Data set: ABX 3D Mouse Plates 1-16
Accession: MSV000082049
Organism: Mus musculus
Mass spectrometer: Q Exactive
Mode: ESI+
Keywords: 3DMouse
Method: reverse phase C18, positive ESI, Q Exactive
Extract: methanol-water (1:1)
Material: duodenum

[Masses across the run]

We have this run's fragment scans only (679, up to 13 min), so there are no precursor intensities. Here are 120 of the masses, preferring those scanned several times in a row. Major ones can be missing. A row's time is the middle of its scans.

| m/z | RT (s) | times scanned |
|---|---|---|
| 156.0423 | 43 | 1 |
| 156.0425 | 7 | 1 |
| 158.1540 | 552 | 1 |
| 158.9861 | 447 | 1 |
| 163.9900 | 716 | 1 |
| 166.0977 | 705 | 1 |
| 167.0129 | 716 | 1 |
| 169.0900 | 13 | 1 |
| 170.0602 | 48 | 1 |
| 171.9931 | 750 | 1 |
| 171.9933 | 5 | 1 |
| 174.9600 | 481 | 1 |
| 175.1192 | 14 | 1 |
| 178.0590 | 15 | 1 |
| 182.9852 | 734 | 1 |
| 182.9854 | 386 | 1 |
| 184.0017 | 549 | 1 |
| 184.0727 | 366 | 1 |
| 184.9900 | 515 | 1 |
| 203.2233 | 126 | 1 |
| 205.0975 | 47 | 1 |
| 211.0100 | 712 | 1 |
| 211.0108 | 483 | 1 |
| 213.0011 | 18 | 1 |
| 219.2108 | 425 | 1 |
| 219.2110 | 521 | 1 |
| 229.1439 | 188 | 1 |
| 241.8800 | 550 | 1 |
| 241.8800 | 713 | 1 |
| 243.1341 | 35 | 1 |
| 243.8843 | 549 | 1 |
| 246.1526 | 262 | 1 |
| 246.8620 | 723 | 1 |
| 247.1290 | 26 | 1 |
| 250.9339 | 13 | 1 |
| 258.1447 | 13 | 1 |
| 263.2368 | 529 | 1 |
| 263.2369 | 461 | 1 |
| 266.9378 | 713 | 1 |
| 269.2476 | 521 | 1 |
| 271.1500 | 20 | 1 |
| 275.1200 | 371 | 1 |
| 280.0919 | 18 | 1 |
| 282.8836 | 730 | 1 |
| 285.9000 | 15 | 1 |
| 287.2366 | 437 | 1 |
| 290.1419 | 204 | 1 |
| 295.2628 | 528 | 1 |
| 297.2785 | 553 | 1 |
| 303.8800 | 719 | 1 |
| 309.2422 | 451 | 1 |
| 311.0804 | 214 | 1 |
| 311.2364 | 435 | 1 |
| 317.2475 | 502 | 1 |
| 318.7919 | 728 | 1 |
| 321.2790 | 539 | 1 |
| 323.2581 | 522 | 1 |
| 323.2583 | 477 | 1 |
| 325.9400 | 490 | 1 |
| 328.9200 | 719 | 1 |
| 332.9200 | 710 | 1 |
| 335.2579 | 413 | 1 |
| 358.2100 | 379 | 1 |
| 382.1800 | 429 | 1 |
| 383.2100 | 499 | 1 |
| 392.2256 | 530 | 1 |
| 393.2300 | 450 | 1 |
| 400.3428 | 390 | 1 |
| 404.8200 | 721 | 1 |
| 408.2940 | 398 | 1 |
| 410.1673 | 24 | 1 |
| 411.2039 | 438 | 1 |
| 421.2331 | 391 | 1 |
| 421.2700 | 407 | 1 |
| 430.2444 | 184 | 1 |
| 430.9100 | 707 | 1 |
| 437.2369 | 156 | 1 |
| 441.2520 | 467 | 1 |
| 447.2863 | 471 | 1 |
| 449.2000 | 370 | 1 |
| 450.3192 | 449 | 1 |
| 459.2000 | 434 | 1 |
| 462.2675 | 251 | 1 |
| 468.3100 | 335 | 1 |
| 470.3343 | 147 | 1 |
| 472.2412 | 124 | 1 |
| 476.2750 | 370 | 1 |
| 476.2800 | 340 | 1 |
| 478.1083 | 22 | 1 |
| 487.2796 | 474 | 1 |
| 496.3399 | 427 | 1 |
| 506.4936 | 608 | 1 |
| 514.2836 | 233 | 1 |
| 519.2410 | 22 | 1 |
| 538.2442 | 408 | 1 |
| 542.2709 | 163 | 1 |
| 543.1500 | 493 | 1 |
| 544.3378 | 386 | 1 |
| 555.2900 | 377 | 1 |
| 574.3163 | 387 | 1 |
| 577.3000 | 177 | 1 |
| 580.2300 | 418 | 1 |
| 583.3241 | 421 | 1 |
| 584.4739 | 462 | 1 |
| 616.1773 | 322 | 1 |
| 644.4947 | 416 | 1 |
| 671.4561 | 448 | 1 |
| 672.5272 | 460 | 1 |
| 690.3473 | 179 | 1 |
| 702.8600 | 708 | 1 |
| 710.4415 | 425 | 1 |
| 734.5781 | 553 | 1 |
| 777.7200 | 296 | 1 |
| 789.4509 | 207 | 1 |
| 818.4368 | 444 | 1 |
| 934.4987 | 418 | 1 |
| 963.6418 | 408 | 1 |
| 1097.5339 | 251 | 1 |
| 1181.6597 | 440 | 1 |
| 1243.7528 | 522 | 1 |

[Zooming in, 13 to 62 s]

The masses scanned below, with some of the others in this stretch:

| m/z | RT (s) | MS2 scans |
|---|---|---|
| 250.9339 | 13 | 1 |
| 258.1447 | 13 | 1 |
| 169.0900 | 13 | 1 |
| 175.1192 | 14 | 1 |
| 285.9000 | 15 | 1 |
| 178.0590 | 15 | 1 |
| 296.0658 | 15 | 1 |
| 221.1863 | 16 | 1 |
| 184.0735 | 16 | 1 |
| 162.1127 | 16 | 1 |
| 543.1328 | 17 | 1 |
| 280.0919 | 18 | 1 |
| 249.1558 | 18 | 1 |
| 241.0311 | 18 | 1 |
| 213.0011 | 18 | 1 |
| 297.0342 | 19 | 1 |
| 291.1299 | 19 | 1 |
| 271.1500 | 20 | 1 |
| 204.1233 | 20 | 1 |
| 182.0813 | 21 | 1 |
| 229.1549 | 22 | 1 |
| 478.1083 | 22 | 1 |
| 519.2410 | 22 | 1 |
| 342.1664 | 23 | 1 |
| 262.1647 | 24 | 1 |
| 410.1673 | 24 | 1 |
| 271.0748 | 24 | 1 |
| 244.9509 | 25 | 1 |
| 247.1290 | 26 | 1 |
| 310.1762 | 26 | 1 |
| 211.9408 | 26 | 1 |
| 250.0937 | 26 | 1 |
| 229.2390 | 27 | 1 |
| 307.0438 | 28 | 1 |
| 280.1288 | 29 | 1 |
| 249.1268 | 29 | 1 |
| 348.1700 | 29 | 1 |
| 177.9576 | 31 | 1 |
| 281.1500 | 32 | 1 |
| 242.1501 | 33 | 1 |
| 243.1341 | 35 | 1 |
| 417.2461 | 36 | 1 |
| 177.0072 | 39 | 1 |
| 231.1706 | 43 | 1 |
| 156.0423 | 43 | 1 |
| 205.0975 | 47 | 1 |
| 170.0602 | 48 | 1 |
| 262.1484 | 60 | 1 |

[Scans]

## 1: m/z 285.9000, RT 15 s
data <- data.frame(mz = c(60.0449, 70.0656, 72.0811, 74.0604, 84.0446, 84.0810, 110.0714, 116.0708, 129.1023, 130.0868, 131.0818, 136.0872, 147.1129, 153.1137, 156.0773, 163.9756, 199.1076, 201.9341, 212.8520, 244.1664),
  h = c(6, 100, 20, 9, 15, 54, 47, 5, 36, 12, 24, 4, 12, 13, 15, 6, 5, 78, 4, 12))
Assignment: By mass alone: 84.0810 C5H10N+, 84.0446 C4H6NO+, 74.0604 C3H8NO+, 72.0811 C4H10N+, 70.0656 C4H8N+, 60.0449 C2H6NO+. Commonly read as 84.0810 (lysine or pipecolate immonium), 70.0656 (proline immonium), though other structures fit. No formula scored well. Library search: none.

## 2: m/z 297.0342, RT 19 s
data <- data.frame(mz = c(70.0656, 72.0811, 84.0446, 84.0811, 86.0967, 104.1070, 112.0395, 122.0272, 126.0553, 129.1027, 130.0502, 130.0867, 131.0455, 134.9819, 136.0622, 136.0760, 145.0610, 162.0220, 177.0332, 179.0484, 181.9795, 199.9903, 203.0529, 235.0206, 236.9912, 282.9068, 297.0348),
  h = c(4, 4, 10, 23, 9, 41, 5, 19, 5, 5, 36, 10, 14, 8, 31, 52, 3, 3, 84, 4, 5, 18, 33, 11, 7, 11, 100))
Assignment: By mass alone: 130.0502 C5H8NO3+, 112.0395 C5H6NO2+, 86.0967 C5H12N+, 84.0811 C5H10N+, 84.0446 C4H6NO+, 72.0811 C4H10N+. Commonly read as 84.0811 (lysine or pipecolate immonium), though other structures fit. No formula scored well. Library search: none.

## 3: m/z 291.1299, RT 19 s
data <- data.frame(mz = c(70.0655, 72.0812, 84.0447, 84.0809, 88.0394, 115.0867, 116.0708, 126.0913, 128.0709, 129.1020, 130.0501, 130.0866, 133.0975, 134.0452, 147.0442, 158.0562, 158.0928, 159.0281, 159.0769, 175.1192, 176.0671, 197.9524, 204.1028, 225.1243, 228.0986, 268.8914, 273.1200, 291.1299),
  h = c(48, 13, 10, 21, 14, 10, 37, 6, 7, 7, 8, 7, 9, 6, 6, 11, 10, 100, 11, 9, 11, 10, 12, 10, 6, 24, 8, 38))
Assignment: Likely Argininosuccinic acid, N=C(NCCCC(N)C(=O)O)NC(CC(=O)O)C(=O)O (C10H18N4O6, [M+H]+). Confidence 0.83. Likely class: Carboxylic acids and derivatives.
Annotated peaks:
  m/z 291.1299 C10H19N4O6+ (precursor)
  m/z 273.1200 C10H17N4O5+ (loss of H2O)
  m/z 228.0986 C9H14N3O4+ (loss of CH5NO2)
  m/z 176.0671 C5H10N3O4+
  m/z 175.1192 C6H15N4O2+
  m/z 159.0769 C6H11N2O3+
  m/z 158.0928 C6H12N3O2+
  m/z 158.0562 C5H8N3O3+
  m/z 134.0452 C4H8NO4+
  m/z 133.0975 C5H13N2O2+
  m/z 130.0866 C6H12NO2+
  m/z 130.0501 C5H8NO3+
  m/z 129.1020 C6H13N2O+
  m/z 128.0709 C6H10NO2+
  m/z 126.0913 C7H12NO+
  m/z 116.0708 C5H10NO2+
  m/z 115.0867 C5H11N2O+
  m/z 88.0394 C3H6NO2+
  m/z 84.0809 C5H10N+
  m/z 84.0447 C4H6NO+
  m/z 72.0812 C4H10N+
  m/z 70.0655 C4H8N+
Chance of each structure for C10H18N4O6 [M+H]+:
  86% Argininosuccinic acid, N=C(NCCCC(N)C(=O)O)NC(CC(=O)O)C(=O)O
  14% something else

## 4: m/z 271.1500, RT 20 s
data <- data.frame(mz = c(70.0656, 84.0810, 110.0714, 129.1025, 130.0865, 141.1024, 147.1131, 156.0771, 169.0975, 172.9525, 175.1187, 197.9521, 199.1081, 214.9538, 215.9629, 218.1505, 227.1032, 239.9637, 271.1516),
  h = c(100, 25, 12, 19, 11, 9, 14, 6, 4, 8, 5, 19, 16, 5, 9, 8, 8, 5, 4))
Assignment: By mass alone: 156.0771 C6H10N3O2+, 147.1131 C6H15N2O2+, 110.0714 C5H8N3+, 70.0656 C4H8N+. Commonly read as 70.0656 (proline immonium), though other structures fit. Formula candidates: C9H23N2O7+, score 0.22. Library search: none.

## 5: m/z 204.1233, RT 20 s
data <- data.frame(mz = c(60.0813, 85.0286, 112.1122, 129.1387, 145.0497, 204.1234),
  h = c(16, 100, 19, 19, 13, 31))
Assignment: Tentatively Acetylcarnitine, CC(=O)OC(CC(=O)O)C[N+](C)(C)C or a related isomer (C9H18NO4, [M]+). Confidence 0.70.
Annotated peaks:
  m/z 204.1234 C9H18NO4+ (precursor)
  m/z 145.0497 C6H9O4+ (loss of C3H9N)
  m/z 112.1122 C7H14N+ (loss of C2H4O4)
  m/z 85.0286 C4H5O2+
  m/z 60.0813 C3H10N+

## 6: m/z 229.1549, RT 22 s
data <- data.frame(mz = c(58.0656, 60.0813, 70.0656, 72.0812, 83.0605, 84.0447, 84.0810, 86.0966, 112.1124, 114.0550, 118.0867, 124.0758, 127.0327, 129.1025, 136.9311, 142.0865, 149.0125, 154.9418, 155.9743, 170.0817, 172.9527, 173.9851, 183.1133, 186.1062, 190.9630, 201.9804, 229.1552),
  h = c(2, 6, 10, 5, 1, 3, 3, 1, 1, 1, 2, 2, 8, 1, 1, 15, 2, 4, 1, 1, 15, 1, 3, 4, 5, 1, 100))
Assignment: Ion formula C11H21N2O3+; adduct and structure open. This scan alone may not settle the call. Confidence 0.96.
Annotated peaks:
  m/z 229.1552 C11H21N2O3+ (precursor)
  m/z 183.1133 C9H15N2O2+ (loss of C2H6O)
  m/z 170.0817 C8H12NO3+ (loss of C3H9N)
  m/z 142.0865 C7H12NO2+ (loss of C4H9NO)
  m/z 129.1025 C6H13N2O+
  m/z 124.0758 C7H10NO+
  m/z 118.0867 C5H12NO2+
  m/z 114.0550 C5H8NO2+
  m/z 112.1124 C7H14N+
  m/z 86.0966 C5H12N+
  m/z 84.0810 C5H10N+
  m/z 84.0447 C4H6NO+
  m/z 83.0605 C4H7N2+
  m/z 72.0812 C4H10N+
  m/z 70.0656 C4H8N+
  m/z 60.0813 C3H10N+
  m/z 58.0656 C3H8N+

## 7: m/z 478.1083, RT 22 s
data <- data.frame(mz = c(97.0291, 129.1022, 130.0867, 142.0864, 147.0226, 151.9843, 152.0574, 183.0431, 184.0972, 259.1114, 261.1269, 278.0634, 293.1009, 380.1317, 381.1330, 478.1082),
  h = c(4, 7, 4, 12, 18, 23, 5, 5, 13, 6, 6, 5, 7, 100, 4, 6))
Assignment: Losses from the precursor: H3PO4 to 380.1317. By mass alone: 142.0864 C7H12NO2+. No formula scored well. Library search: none.

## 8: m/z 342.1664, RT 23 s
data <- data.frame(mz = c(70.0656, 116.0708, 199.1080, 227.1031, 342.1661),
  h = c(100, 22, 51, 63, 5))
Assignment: [M+H]+ of C15H23N3O6; probably Pro-Glu-Pro, O=C(O)CCC(NC(=O)C1CCCN1)C(=O)N1CCCC1C(=O)O or a near isomer. Confidence 0.73. Likely class: Polypeptides.
Annotated peaks:
  m/z 342.1661 C15H24N3O6+ (precursor)
  m/z 227.1031 C10H15N2O4+
  m/z 199.1080 C9H15N2O3+
  m/z 116.0708 C5H10NO2+
  m/z 70.0656 C4H8N+

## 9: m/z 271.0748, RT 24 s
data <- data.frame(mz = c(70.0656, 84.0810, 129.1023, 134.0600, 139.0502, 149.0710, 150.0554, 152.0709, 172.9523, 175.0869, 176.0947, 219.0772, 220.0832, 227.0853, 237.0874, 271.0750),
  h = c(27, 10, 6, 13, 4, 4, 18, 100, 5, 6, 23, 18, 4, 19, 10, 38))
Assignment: Tentative composition C11H15N2O4S+. Confidence 0.72.
Annotated peaks:
  m/z 271.0750 C11H15N2O4S+ (precursor)
  m/z 237.0874 C11H13N2O4+ (loss of H2S)
  m/z 227.0853 C10H15N2O2S+ (loss of CO2)
  m/z 219.0772 C11H11N2O3+
  m/z 176.0947 C10H12N2O+•
  m/z 175.0869 C10H11N2O+ (loss of CH4O3S)
  m/z 152.0709 C8H10NO2+
  m/z 150.0554 C8H8NO2+
  m/z 149.0710 C8H9N2O+
  m/z 139.0502 C6H7N2O2+
  m/z 134.0600 C8H8NO+
  m/z 84.0810 C5H10N+
  m/z 70.0656 C4H8N+
Chance of each structure for C11H14N2O4S [M+H]+:
  33% Cc1ncc(CO)c(C2NC(C(=O)O)CS2)c1O
  67% something else

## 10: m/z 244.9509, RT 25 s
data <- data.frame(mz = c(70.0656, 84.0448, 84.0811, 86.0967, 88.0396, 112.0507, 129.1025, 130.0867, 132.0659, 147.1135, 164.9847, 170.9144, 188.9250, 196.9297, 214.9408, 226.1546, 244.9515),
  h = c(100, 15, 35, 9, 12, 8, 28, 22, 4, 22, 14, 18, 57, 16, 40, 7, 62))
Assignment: Likely inorganic or metal-containing ion. This scan alone may not settle the call. Confidence 0.78.

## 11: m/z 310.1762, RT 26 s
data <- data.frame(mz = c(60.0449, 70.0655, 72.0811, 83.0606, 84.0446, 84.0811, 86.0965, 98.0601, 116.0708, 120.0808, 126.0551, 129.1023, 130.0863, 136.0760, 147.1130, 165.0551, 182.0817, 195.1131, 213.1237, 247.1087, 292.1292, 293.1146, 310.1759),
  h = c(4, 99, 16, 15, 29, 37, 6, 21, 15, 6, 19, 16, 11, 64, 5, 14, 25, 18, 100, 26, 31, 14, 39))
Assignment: [M+H]+ of C15H23N3O4; probably Pro-Pro-Pro, O=C(O)C1CCCN1C(=O)C1CCCN1C(=O)C1CCCN1 or a near isomer. Confidence 0.71. Likely class: Polypeptides.
Annotated peaks:
  m/z 310.1759 C15H24N3O4+ (precursor)
  m/z 247.1087 C13H15N2O3+
  m/z 213.1237 C10H17N2O3+ (loss of C5H7NO)
  m/z 195.1131 C10H15N2O2+
  m/z 182.0817 C9H12NO3+
  m/z 165.0551 C9H9O3+
  m/z 147.1130 C6H15N2O2+
  m/z 136.0760 C8H10NO+
  m/z 130.0863 C6H12NO2+
  m/z 129.1023 C6H13N2O+
  m/z 126.0551 C6H8NO2+
  m/z 120.0808 C8H10N+
  m/z 116.0708 C5H10NO2+
  m/z 98.0601 C5H8NO+
  m/z 86.0965 C5H12N+
  m/z 84.0811 C5H10N+
  m/z 84.0446 C4H6NO+
  m/z 83.0606 C4H7N2+
  m/z 72.0811 C4H10N+
  m/z 70.0655 C4H8N+
  m/z 60.0449 C2H6NO+

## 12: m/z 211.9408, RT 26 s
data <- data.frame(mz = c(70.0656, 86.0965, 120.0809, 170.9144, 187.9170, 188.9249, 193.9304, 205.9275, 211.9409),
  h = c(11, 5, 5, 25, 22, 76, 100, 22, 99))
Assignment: Likely inorganic or metal-containing ion. Confidence 0.80.

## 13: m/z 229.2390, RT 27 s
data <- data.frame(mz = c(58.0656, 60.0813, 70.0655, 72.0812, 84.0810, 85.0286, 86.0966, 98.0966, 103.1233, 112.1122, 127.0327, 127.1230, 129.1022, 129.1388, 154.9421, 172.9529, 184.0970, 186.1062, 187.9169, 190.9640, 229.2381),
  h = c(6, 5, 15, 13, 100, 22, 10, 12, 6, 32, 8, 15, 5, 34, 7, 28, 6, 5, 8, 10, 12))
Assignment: Ion C12H29N4+, likely [M+H]+ of C12H28N4; structure open. Confidence 0.75. Likely class: Organonitrogen compounds.
Annotated peaks:
  m/z 229.2381 C12H29N4+ (precursor)
  m/z 129.1388 C7H17N2+
  m/z 127.1230 C7H15N2+
  m/z 112.1122 C7H14N+
  m/z 103.1233 C5H15N2+
  m/z 98.0966 C6H12N+
  m/z 86.0966 C5H12N+
  m/z 84.0810 C5H10N+
  m/z 72.0812 C4H10N+
  m/z 70.0655 C4H8N+
  m/z 60.0813 C3H10N+
  m/z 58.0656 C3H8N+
Chance of each structure for C12H28N4 [M+H]+:
  10% CC=NCCCNCCCCNCCCN
  7% 1,4,8,13-tetrazacyclohexadecane, C1CCNCCCNCCNCCCNC1
  83% something else

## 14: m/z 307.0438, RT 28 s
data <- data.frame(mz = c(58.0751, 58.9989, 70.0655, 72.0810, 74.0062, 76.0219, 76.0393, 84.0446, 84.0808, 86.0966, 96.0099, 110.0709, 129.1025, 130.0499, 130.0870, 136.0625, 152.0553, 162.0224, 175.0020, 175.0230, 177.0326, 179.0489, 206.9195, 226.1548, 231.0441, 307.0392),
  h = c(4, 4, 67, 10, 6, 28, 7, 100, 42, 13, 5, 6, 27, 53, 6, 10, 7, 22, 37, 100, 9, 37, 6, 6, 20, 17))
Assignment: [M+K]+ of C10H12N4O5; best candidate, uncertain: Inosine, O=c1nc[nH]c2c1ncn2C1OC(CO)C(O)C1O. This ion alone may not settle the call. Confidence 0.56.
Annotated peaks:
  m/z 175.0020 C5H4KN4O+
  m/z 152.0553 C4H10NO5+
  m/z 136.0625 C7H8N2O+•
  m/z 130.0499 C5H8NO3+
  m/z 110.0709 C5H8N3+
  m/z 84.0808 C5H10N+
  m/z 84.0446 C4H6NO+
  m/z 76.0393 C2H6NO2+
  m/z 72.0810 C4H10N+
  m/z 70.0655 C4H8N+

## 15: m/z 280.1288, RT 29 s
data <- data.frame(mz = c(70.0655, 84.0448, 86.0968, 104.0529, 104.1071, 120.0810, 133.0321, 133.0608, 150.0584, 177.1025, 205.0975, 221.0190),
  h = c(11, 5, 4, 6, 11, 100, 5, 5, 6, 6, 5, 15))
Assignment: [M+H]+ of C13H17N3O4; probably Phe-Gly-Gly, NC(Cc1ccccc1)C(=O)NCC(=O)NCC(=O)O or a near isomer. Confidence 0.76.
Annotated peaks:
  m/z 205.0975 C11H13N2O2+ (loss of C2H5NO2)
  m/z 177.1025 C10H13N2O+
  m/z 133.0608 C4H9N2O3+
  m/z 120.0810 C8H10N+
  m/z 104.1071 C5H14NO+
  m/z 86.0968 C5H12N+
  m/z 84.0448 C4H6NO+
  m/z 70.0655 C4H8N+

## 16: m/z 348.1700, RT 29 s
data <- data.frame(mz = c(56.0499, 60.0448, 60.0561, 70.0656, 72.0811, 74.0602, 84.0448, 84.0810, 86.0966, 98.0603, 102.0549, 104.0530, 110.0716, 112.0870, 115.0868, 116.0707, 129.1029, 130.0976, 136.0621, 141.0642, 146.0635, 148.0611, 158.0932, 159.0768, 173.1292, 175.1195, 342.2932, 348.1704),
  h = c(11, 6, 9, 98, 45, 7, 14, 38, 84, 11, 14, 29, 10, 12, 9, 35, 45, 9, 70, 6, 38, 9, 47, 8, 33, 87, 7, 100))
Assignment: Tentative composition C13H26N5O4S+. Confidence 0.68.
Annotated peaks:
  m/z 348.1704 C13H26N5O4S+ (precursor)
  m/z 175.1195 C6H15N4O2+
  m/z 173.1292 C8H17N2O2+
  m/z 159.0768 C6H11N2O3+
  m/z 158.0932 C6H12N3O2+
  m/z 146.0635 C6H12NOS+
  m/z 136.0621 C5H6N5+
  m/z 130.0976 C5H12N3O+
  m/z 129.1029 C6H13N2O+
  m/z 116.0707 C5H10NO2+
  m/z 115.0868 C5H11N2O+
  m/z 112.0870 C5H10N3+
  m/z 110.0716 C5H8N3+
  m/z 104.0530 C4H10NS+
  m/z 102.0549 C4H8NO2+
  m/z 98.0603 C5H8NO+
  m/z 86.0966 C5H12N+
  m/z 84.0810 C5H10N+
  m/z 84.0448 C4H6NO+
  m/z 74.0602 C3H8NO+
  m/z 72.0811 C4H10N+
  m/z 70.0656 C4H8N+
  m/z 60.0448 C2H6NO+
  m/z 56.0499 C3H6N+

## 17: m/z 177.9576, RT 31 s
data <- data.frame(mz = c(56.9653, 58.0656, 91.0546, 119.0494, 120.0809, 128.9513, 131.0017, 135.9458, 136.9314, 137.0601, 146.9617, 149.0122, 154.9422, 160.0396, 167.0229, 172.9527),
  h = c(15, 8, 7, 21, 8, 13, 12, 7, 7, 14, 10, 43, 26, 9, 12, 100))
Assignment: Likely inorganic or metal-containing ion. Confidence 0.80.

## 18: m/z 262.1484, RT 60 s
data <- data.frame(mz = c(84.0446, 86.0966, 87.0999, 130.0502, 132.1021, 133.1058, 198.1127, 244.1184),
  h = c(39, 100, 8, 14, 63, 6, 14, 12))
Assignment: Tentatively gamma-Glutamylleucine, CC(C)CC(NC(=O)CCC(N)C(=O)O)C(=O)O or a related isomer (C11H20N2O5, [M+H]+). Confidence 0.62. Likely class: Carboxylic acids and derivatives. The selected precursor is its M+1 isotope peak.

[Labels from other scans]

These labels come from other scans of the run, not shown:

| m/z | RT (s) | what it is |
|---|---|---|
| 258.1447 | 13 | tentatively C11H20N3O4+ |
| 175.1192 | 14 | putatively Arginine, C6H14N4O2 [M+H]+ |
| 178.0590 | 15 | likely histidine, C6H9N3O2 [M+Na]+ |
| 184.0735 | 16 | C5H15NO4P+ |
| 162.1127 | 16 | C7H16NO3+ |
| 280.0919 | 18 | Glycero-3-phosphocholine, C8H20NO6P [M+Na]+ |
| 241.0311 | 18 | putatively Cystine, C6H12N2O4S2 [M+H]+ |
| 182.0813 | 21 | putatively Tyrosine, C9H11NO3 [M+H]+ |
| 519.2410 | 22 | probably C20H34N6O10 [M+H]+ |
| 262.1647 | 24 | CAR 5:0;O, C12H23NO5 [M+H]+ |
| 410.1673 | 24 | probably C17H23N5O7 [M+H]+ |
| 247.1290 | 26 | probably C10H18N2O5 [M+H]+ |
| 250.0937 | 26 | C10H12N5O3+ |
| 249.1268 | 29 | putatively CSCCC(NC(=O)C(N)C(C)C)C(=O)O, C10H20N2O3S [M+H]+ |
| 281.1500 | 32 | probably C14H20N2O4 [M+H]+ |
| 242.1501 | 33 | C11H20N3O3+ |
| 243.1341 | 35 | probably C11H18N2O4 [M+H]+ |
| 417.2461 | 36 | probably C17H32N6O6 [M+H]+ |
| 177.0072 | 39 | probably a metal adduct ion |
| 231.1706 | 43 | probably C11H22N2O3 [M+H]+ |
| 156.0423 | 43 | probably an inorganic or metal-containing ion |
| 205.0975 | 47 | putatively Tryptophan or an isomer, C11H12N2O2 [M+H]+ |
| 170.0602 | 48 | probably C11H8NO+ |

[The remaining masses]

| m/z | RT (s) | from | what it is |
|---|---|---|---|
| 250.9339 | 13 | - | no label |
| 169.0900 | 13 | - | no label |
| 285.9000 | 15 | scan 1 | no label |
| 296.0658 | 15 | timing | probably [M+K]+ of the molecule that gives 280.0919 (Glycero-3-phosphocholine) |
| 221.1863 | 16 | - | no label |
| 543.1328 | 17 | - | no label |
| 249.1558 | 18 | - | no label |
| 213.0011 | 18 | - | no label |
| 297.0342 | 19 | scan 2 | no label |
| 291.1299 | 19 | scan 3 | likely Argininosuccinic acid, C10H18N4O6 [M+H]+ |
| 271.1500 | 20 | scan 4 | no label |
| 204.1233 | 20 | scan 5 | tentatively Acetylcarnitine or an isomer, C9H18NO4 [M]+ |
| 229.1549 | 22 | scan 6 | probably C11H21N2O3+ |
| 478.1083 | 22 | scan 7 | no label |
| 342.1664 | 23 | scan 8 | likely Pro-Glu-Pro or an isomer, C15H23N3O6 [M+H]+ |
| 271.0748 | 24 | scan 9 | tentatively C11H15N2O4S+ |
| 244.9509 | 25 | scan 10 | probably an inorganic or metal-containing ion |
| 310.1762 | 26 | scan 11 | likely Pro-Pro-Pro or an isomer, C15H23N3O4 [M+H]+ |
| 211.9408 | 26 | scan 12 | probably an inorganic or metal-containing ion |
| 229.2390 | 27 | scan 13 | probably C12H28N4 [M+H]+ |
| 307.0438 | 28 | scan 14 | tentatively Inosine, C10H12N4O5 [M+K]+ |
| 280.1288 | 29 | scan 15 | likely Phe-Gly-Gly or an isomer, C13H17N3O4 [M+H]+ |
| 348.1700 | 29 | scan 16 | tentatively C13H26N5O4S+ |
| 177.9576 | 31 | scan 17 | probably an inorganic or metal-containing ion |
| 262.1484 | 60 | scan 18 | perhaps an isotope peak of C11H21N2O5+ |

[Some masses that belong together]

- At 18 s, 2 masses probably come from one molecule, Glycero-3-phosphocholine (C8H20NO6P): 280.0919 [M+Na]+ and 296.0658 [M+K]+.